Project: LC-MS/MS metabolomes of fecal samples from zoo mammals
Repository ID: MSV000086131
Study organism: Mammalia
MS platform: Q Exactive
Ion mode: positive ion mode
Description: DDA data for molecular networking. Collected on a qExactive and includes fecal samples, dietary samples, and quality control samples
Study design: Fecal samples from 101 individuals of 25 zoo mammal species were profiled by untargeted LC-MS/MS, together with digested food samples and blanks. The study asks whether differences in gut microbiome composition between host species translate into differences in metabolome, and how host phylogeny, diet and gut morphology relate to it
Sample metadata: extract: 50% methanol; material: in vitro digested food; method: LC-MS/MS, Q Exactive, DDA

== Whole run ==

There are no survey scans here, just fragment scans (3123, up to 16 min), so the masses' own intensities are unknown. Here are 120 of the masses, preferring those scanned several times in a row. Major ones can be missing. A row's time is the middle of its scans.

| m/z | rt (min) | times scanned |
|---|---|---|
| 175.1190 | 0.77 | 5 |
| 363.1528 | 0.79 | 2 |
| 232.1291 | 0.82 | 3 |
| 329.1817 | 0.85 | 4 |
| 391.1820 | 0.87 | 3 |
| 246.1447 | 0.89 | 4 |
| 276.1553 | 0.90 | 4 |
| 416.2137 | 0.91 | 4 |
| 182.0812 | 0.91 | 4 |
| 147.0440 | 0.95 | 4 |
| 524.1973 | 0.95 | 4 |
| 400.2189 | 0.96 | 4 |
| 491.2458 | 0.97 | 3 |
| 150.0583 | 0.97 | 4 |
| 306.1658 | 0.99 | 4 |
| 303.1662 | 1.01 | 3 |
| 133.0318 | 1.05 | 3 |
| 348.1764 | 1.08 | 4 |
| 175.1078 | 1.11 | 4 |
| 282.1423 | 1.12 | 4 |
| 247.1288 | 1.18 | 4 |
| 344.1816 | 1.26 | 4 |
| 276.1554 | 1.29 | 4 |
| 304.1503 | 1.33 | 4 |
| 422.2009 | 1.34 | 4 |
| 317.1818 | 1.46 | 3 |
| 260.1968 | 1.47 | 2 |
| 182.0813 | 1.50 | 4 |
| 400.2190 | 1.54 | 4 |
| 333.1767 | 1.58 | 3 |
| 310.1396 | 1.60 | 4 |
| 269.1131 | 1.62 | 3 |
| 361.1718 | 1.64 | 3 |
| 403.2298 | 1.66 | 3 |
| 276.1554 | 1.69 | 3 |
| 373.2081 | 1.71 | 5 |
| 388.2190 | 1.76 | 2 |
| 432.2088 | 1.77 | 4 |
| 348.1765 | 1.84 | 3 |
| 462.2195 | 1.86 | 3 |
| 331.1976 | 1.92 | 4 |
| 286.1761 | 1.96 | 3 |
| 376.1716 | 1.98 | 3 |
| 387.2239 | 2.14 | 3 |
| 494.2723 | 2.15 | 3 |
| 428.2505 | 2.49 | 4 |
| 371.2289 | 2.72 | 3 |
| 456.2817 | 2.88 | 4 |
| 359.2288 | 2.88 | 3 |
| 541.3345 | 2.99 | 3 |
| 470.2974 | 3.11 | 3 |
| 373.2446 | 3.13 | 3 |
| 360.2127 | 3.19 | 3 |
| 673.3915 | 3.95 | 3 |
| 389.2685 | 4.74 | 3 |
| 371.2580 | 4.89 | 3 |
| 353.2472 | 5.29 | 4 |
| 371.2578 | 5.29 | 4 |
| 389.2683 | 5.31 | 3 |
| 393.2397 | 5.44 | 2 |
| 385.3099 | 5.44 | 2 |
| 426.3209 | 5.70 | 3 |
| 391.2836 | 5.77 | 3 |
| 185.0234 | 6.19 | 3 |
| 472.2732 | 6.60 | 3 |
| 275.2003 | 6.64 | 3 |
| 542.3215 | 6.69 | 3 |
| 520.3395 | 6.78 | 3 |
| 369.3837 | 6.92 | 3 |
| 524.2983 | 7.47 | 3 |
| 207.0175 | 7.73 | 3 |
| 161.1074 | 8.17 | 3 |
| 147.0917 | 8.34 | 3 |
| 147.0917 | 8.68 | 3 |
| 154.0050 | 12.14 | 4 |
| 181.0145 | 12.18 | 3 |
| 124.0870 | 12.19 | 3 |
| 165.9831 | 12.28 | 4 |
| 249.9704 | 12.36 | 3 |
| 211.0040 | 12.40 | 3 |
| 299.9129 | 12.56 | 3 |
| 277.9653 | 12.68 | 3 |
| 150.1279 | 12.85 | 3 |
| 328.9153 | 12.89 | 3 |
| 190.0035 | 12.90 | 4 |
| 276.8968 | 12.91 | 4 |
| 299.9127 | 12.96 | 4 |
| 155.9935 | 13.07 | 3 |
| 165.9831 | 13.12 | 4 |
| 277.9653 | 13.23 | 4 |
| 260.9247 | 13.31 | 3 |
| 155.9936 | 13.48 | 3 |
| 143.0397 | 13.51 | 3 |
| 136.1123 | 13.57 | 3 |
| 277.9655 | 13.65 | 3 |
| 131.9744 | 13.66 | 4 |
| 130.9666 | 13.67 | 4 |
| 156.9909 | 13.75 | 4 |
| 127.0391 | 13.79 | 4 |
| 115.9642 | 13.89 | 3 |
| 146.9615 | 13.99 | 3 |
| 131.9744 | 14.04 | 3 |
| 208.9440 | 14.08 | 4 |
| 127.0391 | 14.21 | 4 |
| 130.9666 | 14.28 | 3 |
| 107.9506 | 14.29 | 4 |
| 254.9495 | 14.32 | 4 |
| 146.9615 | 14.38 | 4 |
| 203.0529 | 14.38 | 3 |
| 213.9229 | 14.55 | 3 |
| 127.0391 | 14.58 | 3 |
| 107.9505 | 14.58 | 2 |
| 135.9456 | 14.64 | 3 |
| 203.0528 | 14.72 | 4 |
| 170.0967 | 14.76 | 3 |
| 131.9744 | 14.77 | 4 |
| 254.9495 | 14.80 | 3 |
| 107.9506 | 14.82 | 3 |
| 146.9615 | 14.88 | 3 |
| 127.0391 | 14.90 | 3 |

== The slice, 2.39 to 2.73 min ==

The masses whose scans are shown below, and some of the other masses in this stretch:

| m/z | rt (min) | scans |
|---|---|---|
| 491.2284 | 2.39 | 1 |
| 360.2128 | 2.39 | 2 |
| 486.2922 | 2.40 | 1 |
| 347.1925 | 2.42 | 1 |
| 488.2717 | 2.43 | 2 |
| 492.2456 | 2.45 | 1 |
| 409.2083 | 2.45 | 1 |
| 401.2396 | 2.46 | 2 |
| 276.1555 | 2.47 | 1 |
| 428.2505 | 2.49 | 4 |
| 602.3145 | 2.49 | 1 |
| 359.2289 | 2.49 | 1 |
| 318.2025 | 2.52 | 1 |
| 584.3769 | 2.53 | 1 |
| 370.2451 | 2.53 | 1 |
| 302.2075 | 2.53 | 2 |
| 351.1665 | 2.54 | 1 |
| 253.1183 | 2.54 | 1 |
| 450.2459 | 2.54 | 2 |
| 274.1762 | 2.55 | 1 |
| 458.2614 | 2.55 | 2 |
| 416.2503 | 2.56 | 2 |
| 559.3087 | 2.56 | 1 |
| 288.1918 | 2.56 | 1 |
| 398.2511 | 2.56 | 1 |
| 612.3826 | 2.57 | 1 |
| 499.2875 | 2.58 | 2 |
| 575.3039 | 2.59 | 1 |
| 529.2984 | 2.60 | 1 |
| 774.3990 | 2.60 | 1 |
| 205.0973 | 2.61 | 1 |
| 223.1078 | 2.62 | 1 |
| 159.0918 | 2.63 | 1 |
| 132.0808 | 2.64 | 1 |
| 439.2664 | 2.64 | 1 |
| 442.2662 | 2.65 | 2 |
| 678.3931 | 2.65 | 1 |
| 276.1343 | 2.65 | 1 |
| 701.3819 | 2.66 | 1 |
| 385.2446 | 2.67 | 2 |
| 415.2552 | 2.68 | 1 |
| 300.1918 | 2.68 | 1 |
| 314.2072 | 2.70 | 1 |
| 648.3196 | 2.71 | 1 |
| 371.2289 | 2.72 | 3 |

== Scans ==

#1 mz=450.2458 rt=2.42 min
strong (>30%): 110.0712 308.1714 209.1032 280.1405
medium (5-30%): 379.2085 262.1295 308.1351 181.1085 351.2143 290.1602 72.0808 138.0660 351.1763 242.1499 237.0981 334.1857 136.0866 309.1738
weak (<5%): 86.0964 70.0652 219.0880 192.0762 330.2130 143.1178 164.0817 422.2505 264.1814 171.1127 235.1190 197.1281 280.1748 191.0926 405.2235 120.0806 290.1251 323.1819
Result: Ion C20H32N7O5+, likely [M+H]+ of C20H31N7O5; structure open. Confidence 0.99.
Peak formulas, by exact mass:
- m/z 70.0652 C4H8N+
- m/z 72.0808 C4H10N+
- m/z 86.0964 C5H12N+
- m/z 110.0712 C5H8N3+
- m/z 136.0866 C7H10N3+
- m/z 138.0660 C6H8N3O+
- m/z 181.1085 C8H13N4O+
- m/z 192.0762 C9H10N3O2+
- m/z 209.1032 C9H13N4O2+
- m/z 219.0880 C10H11N4O2+
- m/z 237.0981 C10H13N4O3+
- m/z 242.1499 C11H20N3O3+
- m/z 262.1295 C12H16N5O2+ loss of C8H16N2O3
- m/z 280.1405 C12H18N5O3+ loss of C8H14N2O2
- m/z 290.1602 C14H20N5O2+ loss of C6H12N2O3
- m/z 308.1351 C13H18N5O4+ loss of C7H14N2O
- m/z 308.1714 C14H22N5O3+ loss of C6H10N2O2
- m/z 330.2130 C14H28N5O4+ loss of C6H4N2O
- m/z 351.2143 C16H27N6O3+ loss of C4H5NO2
- m/z 379.2085 C17H27N6O4+ loss of C3H5NO
Chance of each structure for C20H31N7O5 [M+H]+:
- CC1NC(=O)C(C)NC(=O)C(C(C)C)NC(=O)C(C)NC(=O)C(Cc2cnc[nH]2)NC1=O (in silico): 6%
- CC1NC(=O)C(C)NC(=O)C(Cc2cnc[nH]2)NC(=O)C(C)NC(=O)C(C(C)C)NC1=O (in silico): 6%
- none of these: 88%

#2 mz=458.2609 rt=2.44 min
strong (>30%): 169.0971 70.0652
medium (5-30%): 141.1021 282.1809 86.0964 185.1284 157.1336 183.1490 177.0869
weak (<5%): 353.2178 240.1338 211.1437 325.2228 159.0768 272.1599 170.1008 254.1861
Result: Ion C20H36N5O7+, likely [M+H]+ of C20H35N5O7; structure open. Confidence 0.96.
Peak formulas, by exact mass:
- m/z 70.0652 C4H8N+
- m/z 86.0964 C5H12N+
- m/z 141.1021 C7H13N2O+
- m/z 157.1336 C8H17N2O+
- m/z 169.0971 C8H13N2O2+
- m/z 177.0869 C6H13N2O4+
- m/z 183.1490 C10H19N2O+
- m/z 185.1284 C9H17N2O2+
- m/z 282.1809 C14H24N3O3+ loss of C6H12N2O4

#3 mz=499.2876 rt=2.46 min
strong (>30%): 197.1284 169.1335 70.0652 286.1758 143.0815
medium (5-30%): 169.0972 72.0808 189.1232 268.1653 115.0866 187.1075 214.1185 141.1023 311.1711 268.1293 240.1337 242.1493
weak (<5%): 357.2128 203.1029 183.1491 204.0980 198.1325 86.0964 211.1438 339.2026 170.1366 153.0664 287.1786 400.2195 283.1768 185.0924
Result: Ion C22H39N6O7+, likely [M+H]+ of C22H38N6O7; structure open. Confidence 0.92.
Peak formulas, by exact mass:
- m/z 70.0652 C4H8N+
- m/z 72.0808 C4H10N+
- m/z 115.0866 C5H11N2O+
- m/z 141.1023 C7H13N2O+
- m/z 143.0815 C6H11N2O2+
- m/z 169.0972 C8H13N2O2+
- m/z 169.1335 C9H17N2O+
- m/z 187.1075 C8H15N2O3+
- m/z 189.1232 C8H17N2O3+
- m/z 197.1284 C10H17N2O2+
- m/z 214.1185 C9H16N3O3+
- m/z 240.1337 C11H18N3O3+
- m/z 242.1493 C11H20N3O3+
- m/z 268.1293 C12H18N3O4+
- m/z 268.1653 C13H22N3O3+
- m/z 286.1758 C13H24N3O4+
- m/z 311.1711 C14H23N4O4+ loss of C8H16N2O3
- m/z 357.2128 C16H29N4O5+ loss of C6H10N2O2

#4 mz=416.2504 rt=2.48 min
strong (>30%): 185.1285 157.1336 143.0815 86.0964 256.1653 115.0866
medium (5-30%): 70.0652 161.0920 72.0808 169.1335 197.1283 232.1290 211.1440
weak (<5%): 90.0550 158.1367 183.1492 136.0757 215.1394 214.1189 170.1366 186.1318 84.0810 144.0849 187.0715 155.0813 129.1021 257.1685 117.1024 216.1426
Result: Ion C18H34N5O6+, likely [M+H]+ of C18H33N5O6; structure open. Confidence 0.98.
Peak formulas, by exact mass:
- m/z 70.0652 C4H8N+
- m/z 72.0808 C4H10N+
- m/z 86.0964 C5H12N+
- m/z 115.0866 C5H11N2O+
- m/z 143.0815 C6H11N2O2+
- m/z 157.1336 C8H17N2O+
- m/z 161.0920 C6H13N2O3+
- m/z 169.1335 C9H17N2O+
- m/z 185.1285 C9H17N2O2+
- m/z 197.1283 C10H17N2O2+
- m/z 211.1440 C11H19N2O2+
- m/z 232.1290 C9H18N3O4+ loss of C9H16N2O2
- m/z 256.1653 C12H22N3O3+ loss of C6H12N2O3
Chance of each structure for C18H33N5O6 [M+H]+:
- CC(C)CC(N)C(=O)NC(C)C(=O)NC(C)C(=O)NC(C)C(=O)NC(C)C(=O)O: 36%
- CC(C)CC(NC(=O)C(C)N)C(=O)NC(C)C(=O)NC(C)C(=O)NC(C)C(=O)O (in silico): 11%
- none of these: 53%

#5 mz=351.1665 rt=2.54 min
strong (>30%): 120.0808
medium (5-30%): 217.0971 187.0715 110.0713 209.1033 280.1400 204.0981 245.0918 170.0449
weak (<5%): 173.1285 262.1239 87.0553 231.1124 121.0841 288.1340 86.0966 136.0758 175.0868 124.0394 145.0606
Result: Ion C16H23N4O5+, likely [M+H]+ of C16H22N4O5; structure open. Confidence 0.81.
Peak formulas, by exact mass:
- m/z 110.0713 C5H8N3+
- m/z 120.0808 C8H10N+
- m/z 170.0449 C7H8NO4+ loss of C9H15N3O
- m/z 173.1285 C8H17N2O2+ loss of C8H6N2O3
- m/z 187.0715 C7H11N2O4+ loss of C9H12N2O
- m/z 204.0981 C7H14N3O4+ loss of C9H9NO
- m/z 209.1033 C9H13N4O2+ loss of C7H10O3
- m/z 217.0971 C12H13N2O2+ loss of C4H10N2O3
- m/z 245.0918 C13H13N2O3+ loss of C3H10N2O2
Chance of each structure for C16H22N4O5 [M+H]+:
- Phe-Asn-Ala, CC(NC(=O)C(CC(N)=O)NC(=O)C(N)Cc1ccccc1)C(=O)O: 10%
- Phe-Ala-Asn, CC(NC(=O)C(N)Cc1ccccc1)C(=O)NC(CC(N)=O)C(=O)O: 5%
- COC(=O)CNC(=O)C(CC(N)=O)NC(=O)C(N)Cc1ccccc1 (in silico): 4%
- none of these: 81%

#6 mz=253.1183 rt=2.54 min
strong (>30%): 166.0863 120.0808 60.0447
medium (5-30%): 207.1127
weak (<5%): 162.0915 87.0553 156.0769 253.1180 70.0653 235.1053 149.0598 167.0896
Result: The ion is C12H17N2O4+. May be an in-source fragment. Confidence 1.00.
Peak formulas, by exact mass:
- m/z 60.0447 C2H6NO+ loss of C10H11NO3
- m/z 120.0808 C8H10N+ loss of C4H7NO4
- m/z 162.0915 C10H12NO+ loss of C2H5NO3
- m/z 166.0863 C9H12NO2+ loss of C3H5NO2
- m/z 207.1127 C11H15N2O2+ loss of CH2O2
- m/z 253.1180 precursor

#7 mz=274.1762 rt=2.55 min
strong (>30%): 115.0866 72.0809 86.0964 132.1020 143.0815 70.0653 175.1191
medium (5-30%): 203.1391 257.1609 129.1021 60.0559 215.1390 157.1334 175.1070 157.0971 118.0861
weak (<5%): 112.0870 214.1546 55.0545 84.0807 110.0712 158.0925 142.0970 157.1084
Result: Ion C12H24N3O4+, likely [M+H]+ of C12H23N3O4; structure open. Confidence 0.97.
Peak formulas, by exact mass:
- m/z 70.0653 C4H8N+
- m/z 72.0809 C4H10N+
- m/z 86.0964 C5H12N+ loss of C7H12N2O4
- m/z 112.0870 C5H10N3+ loss of C7H14O4
- m/z 115.0866 C5H11N2O+ loss of C7H13NO3
- m/z 118.0861 C5H12NO2+ loss of C7H12N2O2
- m/z 129.1021 C6H13N2O+ loss of C6H11NO3
- m/z 132.1020 C6H14NO2+ loss of C6H10N2O2
- m/z 143.0815 C6H11N2O2+ loss of C6H13NO2
- m/z 157.0971 C7H13N2O2+ loss of C5H11NO2
- m/z 157.1334 C8H17N2O+ loss of C4H7NO3
- m/z 175.1070 C7H15N2O3+ loss of C5H9NO
- m/z 203.1391 C9H19N2O3+ loss of C3H5NO
- m/z 214.1546 C10H20N3O2+ loss of C2H4O2
- m/z 215.1390 C10H19N2O3+ loss of C2H5NO

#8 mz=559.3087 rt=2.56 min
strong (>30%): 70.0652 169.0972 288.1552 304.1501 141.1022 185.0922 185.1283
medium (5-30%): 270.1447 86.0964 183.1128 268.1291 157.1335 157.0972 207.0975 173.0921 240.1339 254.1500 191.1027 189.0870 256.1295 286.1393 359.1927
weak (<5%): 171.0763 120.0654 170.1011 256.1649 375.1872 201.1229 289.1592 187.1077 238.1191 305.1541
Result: Ion C24H43N6O9+, likely [M+H]+ of C24H42N6O9; structure open. Confidence 0.92.
Peak formulas, by exact mass:
- m/z 70.0652 C4H8N+
- m/z 86.0964 C5H12N+
- m/z 120.0654 C4H10NO3+
- m/z 141.1022 C7H13N2O+
- m/z 157.0972 C7H13N2O2+
- m/z 157.1335 C8H17N2O+
- m/z 169.0972 C8H13N2O2+
- m/z 171.0763 C7H11N2O3+
- m/z 173.0921 C7H13N2O3+
- m/z 183.1128 C9H15N2O2+
- m/z 185.0922 C8H13N2O3+
- m/z 185.1283 C9H17N2O2+
- m/z 189.0870 C7H13N2O4+
- m/z 191.1027 C7H15N2O4+
- m/z 207.0975 C7H15N2O5+
- m/z 240.1339 C11H18N3O3+
- m/z 254.1500 C12H20N3O3+
- m/z 256.1295 C11H18N3O4+
- m/z 268.1291 C12H18N3O4+
- m/z 270.1447 C12H20N3O4+
- m/z 286.1393 C12H20N3O5+
- m/z 288.1552 C12H22N3O5+
- m/z 304.1501 C12H22N3O6+
- m/z 359.1927 C15H27N4O6+

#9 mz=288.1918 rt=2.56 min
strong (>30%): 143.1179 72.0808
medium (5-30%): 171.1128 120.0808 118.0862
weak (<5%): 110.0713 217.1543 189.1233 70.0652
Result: [M+H]+ of C13H25N3O4; probably Ala-Val-Val, CC(N)C(=O)NC(C(=O)NC(C(=O)O)C(C)C)C(C)C or a near isomer. Confidence 0.70.
Peak formulas, by exact mass:
- m/z 72.0808 C4H10N+
- m/z 110.0713 C5H8N3+ loss of C8H18O4
- m/z 118.0862 C5H12NO2+ loss of C8H14N2O2
- m/z 120.0808 C8H10N+
- m/z 143.1179 C7H15N2O+ loss of C6H11NO3
- m/z 171.1128 C8H15N2O2+ loss of C5H11NO2

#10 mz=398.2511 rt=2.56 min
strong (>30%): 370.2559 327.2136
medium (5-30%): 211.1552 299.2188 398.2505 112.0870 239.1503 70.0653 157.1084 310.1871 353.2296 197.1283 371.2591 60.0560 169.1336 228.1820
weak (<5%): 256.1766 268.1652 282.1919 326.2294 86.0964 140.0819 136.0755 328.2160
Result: Precursor loses CO to 370.2559. Low-mass fragments fit 169.1336 C9H17N2O+, 157.1084 C6H13N4O+, 112.0870 C5H10N3+, 70.0653 C4H8N+.

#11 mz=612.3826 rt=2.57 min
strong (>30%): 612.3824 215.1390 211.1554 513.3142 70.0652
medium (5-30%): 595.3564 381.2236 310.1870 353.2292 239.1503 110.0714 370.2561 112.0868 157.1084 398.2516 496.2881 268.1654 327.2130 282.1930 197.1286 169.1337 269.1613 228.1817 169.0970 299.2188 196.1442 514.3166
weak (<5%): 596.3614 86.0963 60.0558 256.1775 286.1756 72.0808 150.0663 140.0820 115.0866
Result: Ion C27H50N9O7+, likely [M+H]+ of C27H49N9O7; structure open. Confidence 0.71.
Peak formulas, by exact mass:
- m/z 70.0652 C4H8N+
- m/z 72.0808 C4H10N+
- m/z 86.0963 C5H12N+
- m/z 110.0714 C5H8N3+
- m/z 112.0868 C5H10N3+
- m/z 115.0866 C5H11N2O+
- m/z 140.0820 C6H10N3O+
- m/z 150.0663 C7H8N3O+
- m/z 157.1084 C6H13N4O+
- m/z 169.0970 C8H13N2O2+
- m/z 169.1337 C9H17N2O+
- m/z 196.1442 C10H18N3O+
- m/z 197.1286 C10H17N2O2+
- m/z 211.1554 C10H19N4O+
- m/z 215.1390 C10H19N2O3+
- m/z 228.1817 C10H22N5O+
- m/z 239.1503 C11H19N4O2+
- m/z 256.1775 C11H22N5O2+
- m/z 268.1654 C13H22N3O3+
- m/z 269.1613 C12H21N4O3+
- m/z 282.1930 C13H24N5O2+
- m/z 286.1756 C13H24N3O4+
- m/z 299.2188 C13H27N6O2+
- m/z 310.1870 C14H24N5O3+
- m/z 370.2561 C16H32N7O3+
- m/z 381.2236 C17H29N6O4+
- m/z 398.2516 C17H32N7O4+
- m/z 496.2881 C22H38N7O6+ loss of C5H12N2O
- m/z 513.3142 C22H41N8O6+ loss of C5H9NO
- m/z 595.3564 C27H47N8O7+ loss of NH3
- m/z 612.3824 precursor
Chance of each structure for C27H49N9O7 [M+H]+:
- CCC(C)C(N)C(=O)NC(CCCNC(=N)N)C(=O)N1CCCC1C(=O)NC(C(=O)NC(CCC(N)=O)C(=O)O)C(C)C: 13%
- CCC(C)C(NC(=O)C(N)CCC(N)=O)C(=O)NC(CCCNC(=N)N)C(=O)N1CCCC1C(=O)NC(C(=O)O)C(C)C (in silico): 4%
- none of these: 83%

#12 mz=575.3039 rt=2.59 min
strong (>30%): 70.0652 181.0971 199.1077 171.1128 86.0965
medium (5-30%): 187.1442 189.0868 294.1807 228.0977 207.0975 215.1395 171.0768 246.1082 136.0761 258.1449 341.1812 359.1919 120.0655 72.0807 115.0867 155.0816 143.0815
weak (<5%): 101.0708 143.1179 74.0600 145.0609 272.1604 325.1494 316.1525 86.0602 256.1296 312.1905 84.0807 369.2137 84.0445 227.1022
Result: Tentative composition C24H43N6O10+. Confidence 0.55.
Peak formulas, by exact mass:
- m/z 70.0652 C4H8N+
- m/z 72.0807 C4H10N+
- m/z 74.0600 C3H8NO+
- m/z 86.0965 C5H12N+
- m/z 101.0708 C4H9N2O+
- m/z 115.0867 C5H11N2O+
- m/z 120.0655 C4H10NO3+
- m/z 136.0761 C8H10NO+
- m/z 143.0815 C6H11N2O2+
- m/z 143.1179 C7H15N2O+
- m/z 145.0609 C5H9N2O3+
- m/z 155.0816 C7H11N2O2+
- m/z 171.0768 C7H11N2O3+
- m/z 171.1128 C8H15N2O2+
- m/z 181.0971 C9H13N2O2+
- m/z 187.1442 C9H19N2O2+
- m/z 189.0868 C7H13N2O4+
- m/z 199.1077 C9H15N2O3+
- m/z 207.0975 C7H15N2O5+
- m/z 215.1395 C10H19N2O3+
- m/z 228.0977 C9H14N3O4+
- m/z 246.1082 C9H16N3O5+
- m/z 258.1449 C11H20N3O4+
- m/z 272.1604 C12H22N3O4+
- m/z 294.1807 C15H24N3O3+

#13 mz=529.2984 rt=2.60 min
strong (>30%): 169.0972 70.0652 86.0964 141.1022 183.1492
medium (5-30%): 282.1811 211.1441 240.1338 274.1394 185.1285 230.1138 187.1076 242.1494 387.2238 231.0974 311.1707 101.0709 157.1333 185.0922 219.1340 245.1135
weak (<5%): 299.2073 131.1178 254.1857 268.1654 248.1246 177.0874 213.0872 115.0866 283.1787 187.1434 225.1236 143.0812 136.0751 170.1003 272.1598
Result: Tentative composition C23H41N6O8+. Confidence 0.59.
Peak formulas, by exact mass:
- m/z 70.0652 C4H8N+
- m/z 86.0964 C5H12N+
- m/z 101.0709 C4H9N2O+
- m/z 131.1178 C6H15N2O+
- m/z 141.1022 C7H13N2O+
- m/z 157.1333 C8H17N2O+
- m/z 169.0972 C8H13N2O2+
- m/z 183.1492 C10H19N2O+
- m/z 185.0922 C8H13N2O3+
- m/z 185.1285 C9H17N2O2+
- m/z 187.1076 C8H15N2O3+
- m/z 211.1441 C11H19N2O2+
- m/z 219.1340 C9H19N2O4+
- m/z 230.1138 C9H16N3O4+
- m/z 231.0974 C9H15N2O5+
- m/z 240.1338 C11H18N3O3+
- m/z 242.1494 C11H20N3O3+
- m/z 254.1857 C13H24N3O2+
- m/z 268.1654 C13H22N3O3+
- m/z 274.1394 C11H20N3O5+
- m/z 282.1811 C14H24N3O3+
- m/z 299.2073 C14H27N4O3+
- m/z 387.2238 C17H31N4O6+ loss of C6H10N2O2

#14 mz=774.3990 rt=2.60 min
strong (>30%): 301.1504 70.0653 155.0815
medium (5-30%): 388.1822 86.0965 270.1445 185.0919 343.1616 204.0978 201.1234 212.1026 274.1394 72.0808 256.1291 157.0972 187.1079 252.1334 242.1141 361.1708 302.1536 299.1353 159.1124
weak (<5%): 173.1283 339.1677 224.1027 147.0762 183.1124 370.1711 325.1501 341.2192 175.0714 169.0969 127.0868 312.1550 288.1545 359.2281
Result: Low-mass fragments fit 159.1124 C7H15N2O2+, 157.0972 C7H13N2O2+, 155.0815 C7H11N2O2+, 86.0965 C5H12N+, 72.0808 C4H10N+, 70.0653 C4H8N+. Often a marker: 86.0965 (leucine or isoleucine immonium), 70.0653 (proline immonium); isomers are possible.

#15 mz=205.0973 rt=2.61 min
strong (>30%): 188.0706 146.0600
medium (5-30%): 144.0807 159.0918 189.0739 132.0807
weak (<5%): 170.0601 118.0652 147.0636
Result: Level 2: Tryptophan | C11H12N2O2 | [M+H]+ | NC(Cc1c[nH]c2ccccc12)C(=O)O Ambiguous: O=C(O)CNCc1c[nH]c2ccccc12 fits too.
Peak formulas, by exact mass:
- m/z 118.0652 C8H8N+ loss of C3H5NO2
- m/z 132.0807 C9H10N+ loss of C2H3NO2
- m/z 144.0807 C10H10N+ loss of CH3NO2
- m/z 146.0600 C9H8NO+ loss of C2H5NO
- m/z 159.0918 C10H11N2+ loss of CH2O2
- m/z 170.0601 C11H8NO+ loss of H2O + NH3
- m/z 188.0706 C11H10NO2+ loss of NH3

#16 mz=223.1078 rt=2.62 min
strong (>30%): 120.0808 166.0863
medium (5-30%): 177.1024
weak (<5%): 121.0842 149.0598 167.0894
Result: [M+H]+, C11H14N2O3, C(N)C(=O)NC(Cc1ccccc1)C(=O)O, Glycyl-L-phenylalanine [level 2].
Peak formulas, by exact mass:
- m/z 120.0808 C8H10N+ phenylalanine immonium
- m/z 149.0598 C9H9O2+ loss of C2H6N2O
- m/z 166.0863 C9H12NO2+ loss of C2H3NO
- m/z 177.1024 C10H13N2O+ loss of CH2O2

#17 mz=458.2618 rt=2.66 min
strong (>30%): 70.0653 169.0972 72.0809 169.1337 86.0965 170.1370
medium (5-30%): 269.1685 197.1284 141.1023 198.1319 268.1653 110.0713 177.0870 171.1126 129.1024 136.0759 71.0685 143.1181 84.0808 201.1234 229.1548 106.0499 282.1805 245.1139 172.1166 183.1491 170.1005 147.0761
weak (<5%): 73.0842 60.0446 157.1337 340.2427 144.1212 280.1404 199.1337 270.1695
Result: Ion C20H36N5O7+, likely [M+H]+ of C20H35N5O7; structure open. A better scan would help confirm this. Confidence 0.83.
Peak formulas, by exact mass:
- m/z 60.0446 C2H6NO+
- m/z 70.0653 C4H8N+
- m/z 72.0809 C4H10N+
- m/z 84.0808 C5H10N+
- m/z 86.0965 C5H12N+
- m/z 106.0499 C3H8NO3+
- m/z 110.0713 C5H8N3+
- m/z 129.1024 C6H13N2O+
- m/z 136.0759 C8H10NO+
- m/z 141.1023 C7H13N2O+
- m/z 143.1181 C7H15N2O+
- m/z 147.0761 C5H11N2O3+
- m/z 157.1337 C8H17N2O+
- m/z 169.0972 C8H13N2O2+
- m/z 169.1337 C9H17N2O+
- m/z 171.1126 C8H15N2O2+
- m/z 177.0870 C6H13N2O4+
- m/z 183.1491 C10H19N2O+
- m/z 197.1284 C10H17N2O2+
- m/z 201.1234 C9H17N2O3+
- m/z 229.1548 C11H21N2O3+
- m/z 245.1139 C10H17N2O5+
- m/z 268.1653 C13H22N3O3+ loss of C7H14N2O4
- m/z 282.1805 C14H24N3O3+ loss of C6H12N2O4

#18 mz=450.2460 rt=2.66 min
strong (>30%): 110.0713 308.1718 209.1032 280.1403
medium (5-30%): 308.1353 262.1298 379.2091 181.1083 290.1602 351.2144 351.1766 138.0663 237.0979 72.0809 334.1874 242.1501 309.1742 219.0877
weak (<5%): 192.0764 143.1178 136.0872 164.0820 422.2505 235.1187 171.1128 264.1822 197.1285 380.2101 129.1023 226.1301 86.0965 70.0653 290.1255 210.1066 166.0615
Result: Ion C20H32N7O5+, likely [M+H]+ of C20H31N7O5; structure open. Confidence 0.99.
Peak formulas, by exact mass:
- m/z 72.0809 C4H10N+
- m/z 110.0713 C5H8N3+
- m/z 136.0872 C7H10N3+
- m/z 138.0663 C6H8N3O+
- m/z 143.1178 C7H15N2O+
- m/z 164.0820 C8H10N3O+
- m/z 181.1083 C8H13N4O+
- m/z 192.0764 C9H10N3O2+
- m/z 209.1032 C9H13N4O2+
- m/z 219.0877 C10H11N4O2+
- m/z 235.1187 C11H15N4O2+
- m/z 237.0979 C10H13N4O3+
- m/z 242.1501 C11H20N3O3+
- m/z 262.1298 C12H16N5O2+ loss of C8H16N2O3
- m/z 280.1403 C12H18N5O3+ loss of C8H14N2O2
- m/z 290.1602 C14H20N5O2+ loss of C6H12N2O3
- m/z 308.1353 C13H18N5O4+ loss of C7H14N2O
- m/z 308.1718 C14H22N5O3+ loss of C6H10N2O2
- m/z 334.1874 C16H24N5O3+ loss of C4H8N2O2
- m/z 351.1766 C15H23N6O4+ loss of C5H9NO
- m/z 351.2144 C16H27N6O3+ loss of C4H5NO2
- m/z 379.2091 C17H27N6O4+ loss of C3H5NO
- m/z 422.2505 C19H32N7O4+ loss of CO
Chance of each structure for C20H31N7O5 [M+H]+:
- CC1NC(=O)C(C)NC(=O)C(C(C)C)NC(=O)C(C)NC(=O)C(Cc2cnc[nH]2)NC1=O (in silico): 6%
- CC1NC(=O)C(C)NC(=O)C(Cc2cnc[nH]2)NC(=O)C(C)NC(=O)C(C(C)C)NC1=O (in silico): 6%
- none of these: 88%

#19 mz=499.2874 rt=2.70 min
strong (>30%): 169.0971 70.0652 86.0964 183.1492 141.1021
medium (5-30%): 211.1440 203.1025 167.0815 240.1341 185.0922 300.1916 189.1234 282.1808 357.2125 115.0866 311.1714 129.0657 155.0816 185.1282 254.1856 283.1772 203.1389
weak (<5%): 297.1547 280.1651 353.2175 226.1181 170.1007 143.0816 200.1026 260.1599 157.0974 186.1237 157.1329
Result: Ion C22H39N6O7+, likely [M+H]+ of C22H38N6O7; structure open. Confidence 0.70.
Peak formulas, by exact mass:
- m/z 70.0652 C4H8N+
- m/z 86.0964 C5H12N+
- m/z 115.0866 C5H11N2O+
- m/z 129.0657 C5H9N2O2+
- m/z 141.1021 C7H13N2O+
- m/z 155.0816 C7H11N2O2+
- m/z 167.0815 C8H11N2O2+
- m/z 169.0971 C8H13N2O2+
- m/z 183.1492 C10H19N2O+
- m/z 185.0922 C8H13N2O3+
- m/z 185.1282 C9H17N2O2+
- m/z 189.1234 C8H17N2O3+
- m/z 203.1025 C8H15N2O4+
- m/z 203.1389 C9H19N2O3+
- m/z 211.1440 C11H19N2O2+
- m/z 240.1341 C11H18N3O3+
- m/z 254.1856 C13H24N3O2+
- m/z 282.1808 C14H24N3O3+
- m/z 283.1772 C13H23N4O3+
- m/z 297.1547 C13H21N4O4+
- m/z 300.1916 C14H26N3O4+ loss of C8H13N3O3
- m/z 311.1714 C14H23N4O4+ loss of C8H16N2O3
- m/z 357.2125 C16H29N4O5+ loss of C6H10N2O2

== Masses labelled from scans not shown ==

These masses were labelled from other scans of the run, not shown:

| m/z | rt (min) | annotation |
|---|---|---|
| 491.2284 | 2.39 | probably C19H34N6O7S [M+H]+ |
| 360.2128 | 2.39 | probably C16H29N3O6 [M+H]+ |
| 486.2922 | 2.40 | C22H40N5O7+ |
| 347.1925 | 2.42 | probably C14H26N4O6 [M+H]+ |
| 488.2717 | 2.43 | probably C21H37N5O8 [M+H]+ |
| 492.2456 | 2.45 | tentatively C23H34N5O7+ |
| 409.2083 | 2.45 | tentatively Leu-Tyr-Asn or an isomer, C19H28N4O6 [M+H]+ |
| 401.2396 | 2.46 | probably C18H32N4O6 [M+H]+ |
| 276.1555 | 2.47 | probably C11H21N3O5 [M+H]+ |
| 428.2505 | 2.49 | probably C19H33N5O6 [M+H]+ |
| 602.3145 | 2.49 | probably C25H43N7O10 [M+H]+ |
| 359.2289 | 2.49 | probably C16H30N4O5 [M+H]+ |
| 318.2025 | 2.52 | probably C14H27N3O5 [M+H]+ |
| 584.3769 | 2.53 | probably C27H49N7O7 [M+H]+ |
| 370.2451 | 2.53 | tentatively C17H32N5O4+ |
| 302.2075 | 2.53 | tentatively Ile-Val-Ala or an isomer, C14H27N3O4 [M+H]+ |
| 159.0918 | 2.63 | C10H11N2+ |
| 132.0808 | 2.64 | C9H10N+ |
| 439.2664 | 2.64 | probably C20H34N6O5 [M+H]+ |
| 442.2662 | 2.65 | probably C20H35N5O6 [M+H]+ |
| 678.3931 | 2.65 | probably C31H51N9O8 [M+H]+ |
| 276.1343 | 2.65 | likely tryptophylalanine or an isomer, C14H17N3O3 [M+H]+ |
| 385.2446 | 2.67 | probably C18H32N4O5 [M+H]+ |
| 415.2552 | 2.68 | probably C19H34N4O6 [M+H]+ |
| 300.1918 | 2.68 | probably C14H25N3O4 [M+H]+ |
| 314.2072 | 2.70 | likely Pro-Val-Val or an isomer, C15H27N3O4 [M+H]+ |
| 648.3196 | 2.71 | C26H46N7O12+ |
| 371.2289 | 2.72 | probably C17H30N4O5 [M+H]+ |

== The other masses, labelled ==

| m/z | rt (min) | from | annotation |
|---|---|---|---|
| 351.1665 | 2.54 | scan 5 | probably C16H22N4O5 [M+H]+ |
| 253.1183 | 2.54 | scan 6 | C12H17N2O4+ |
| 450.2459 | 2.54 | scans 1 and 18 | probably C20H31N7O5 [M+H]+ |
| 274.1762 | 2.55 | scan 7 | probably C12H23N3O4 [M+H]+ |
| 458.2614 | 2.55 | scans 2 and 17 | probably C20H35N5O7 [M+H]+ |
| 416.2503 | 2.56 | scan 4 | probably C18H33N5O6 [M+H]+ |
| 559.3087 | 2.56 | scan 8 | probably C24H42N6O9 [M+H]+ |
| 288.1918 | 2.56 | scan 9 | likely Ala-Val-Val or an isomer, C13H25N3O4 [M+H]+ |
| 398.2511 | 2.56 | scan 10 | unknown |
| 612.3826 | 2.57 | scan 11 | probably C27H49N9O7 [M+H]+ |
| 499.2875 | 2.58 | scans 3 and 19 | probably C22H38N6O7 [M+H]+ |
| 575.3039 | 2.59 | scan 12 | tentatively C24H43N6O10+ |
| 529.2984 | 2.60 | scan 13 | tentatively C23H41N6O8+ |
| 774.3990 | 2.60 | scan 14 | unknown |
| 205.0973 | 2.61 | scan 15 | putatively Tryptophan or an isomer, C11H12N2O2 [M+H]+ |
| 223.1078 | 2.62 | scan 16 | putatively Glycyl-L-phenylalanine, C11H14N2O3 [M+H]+ |
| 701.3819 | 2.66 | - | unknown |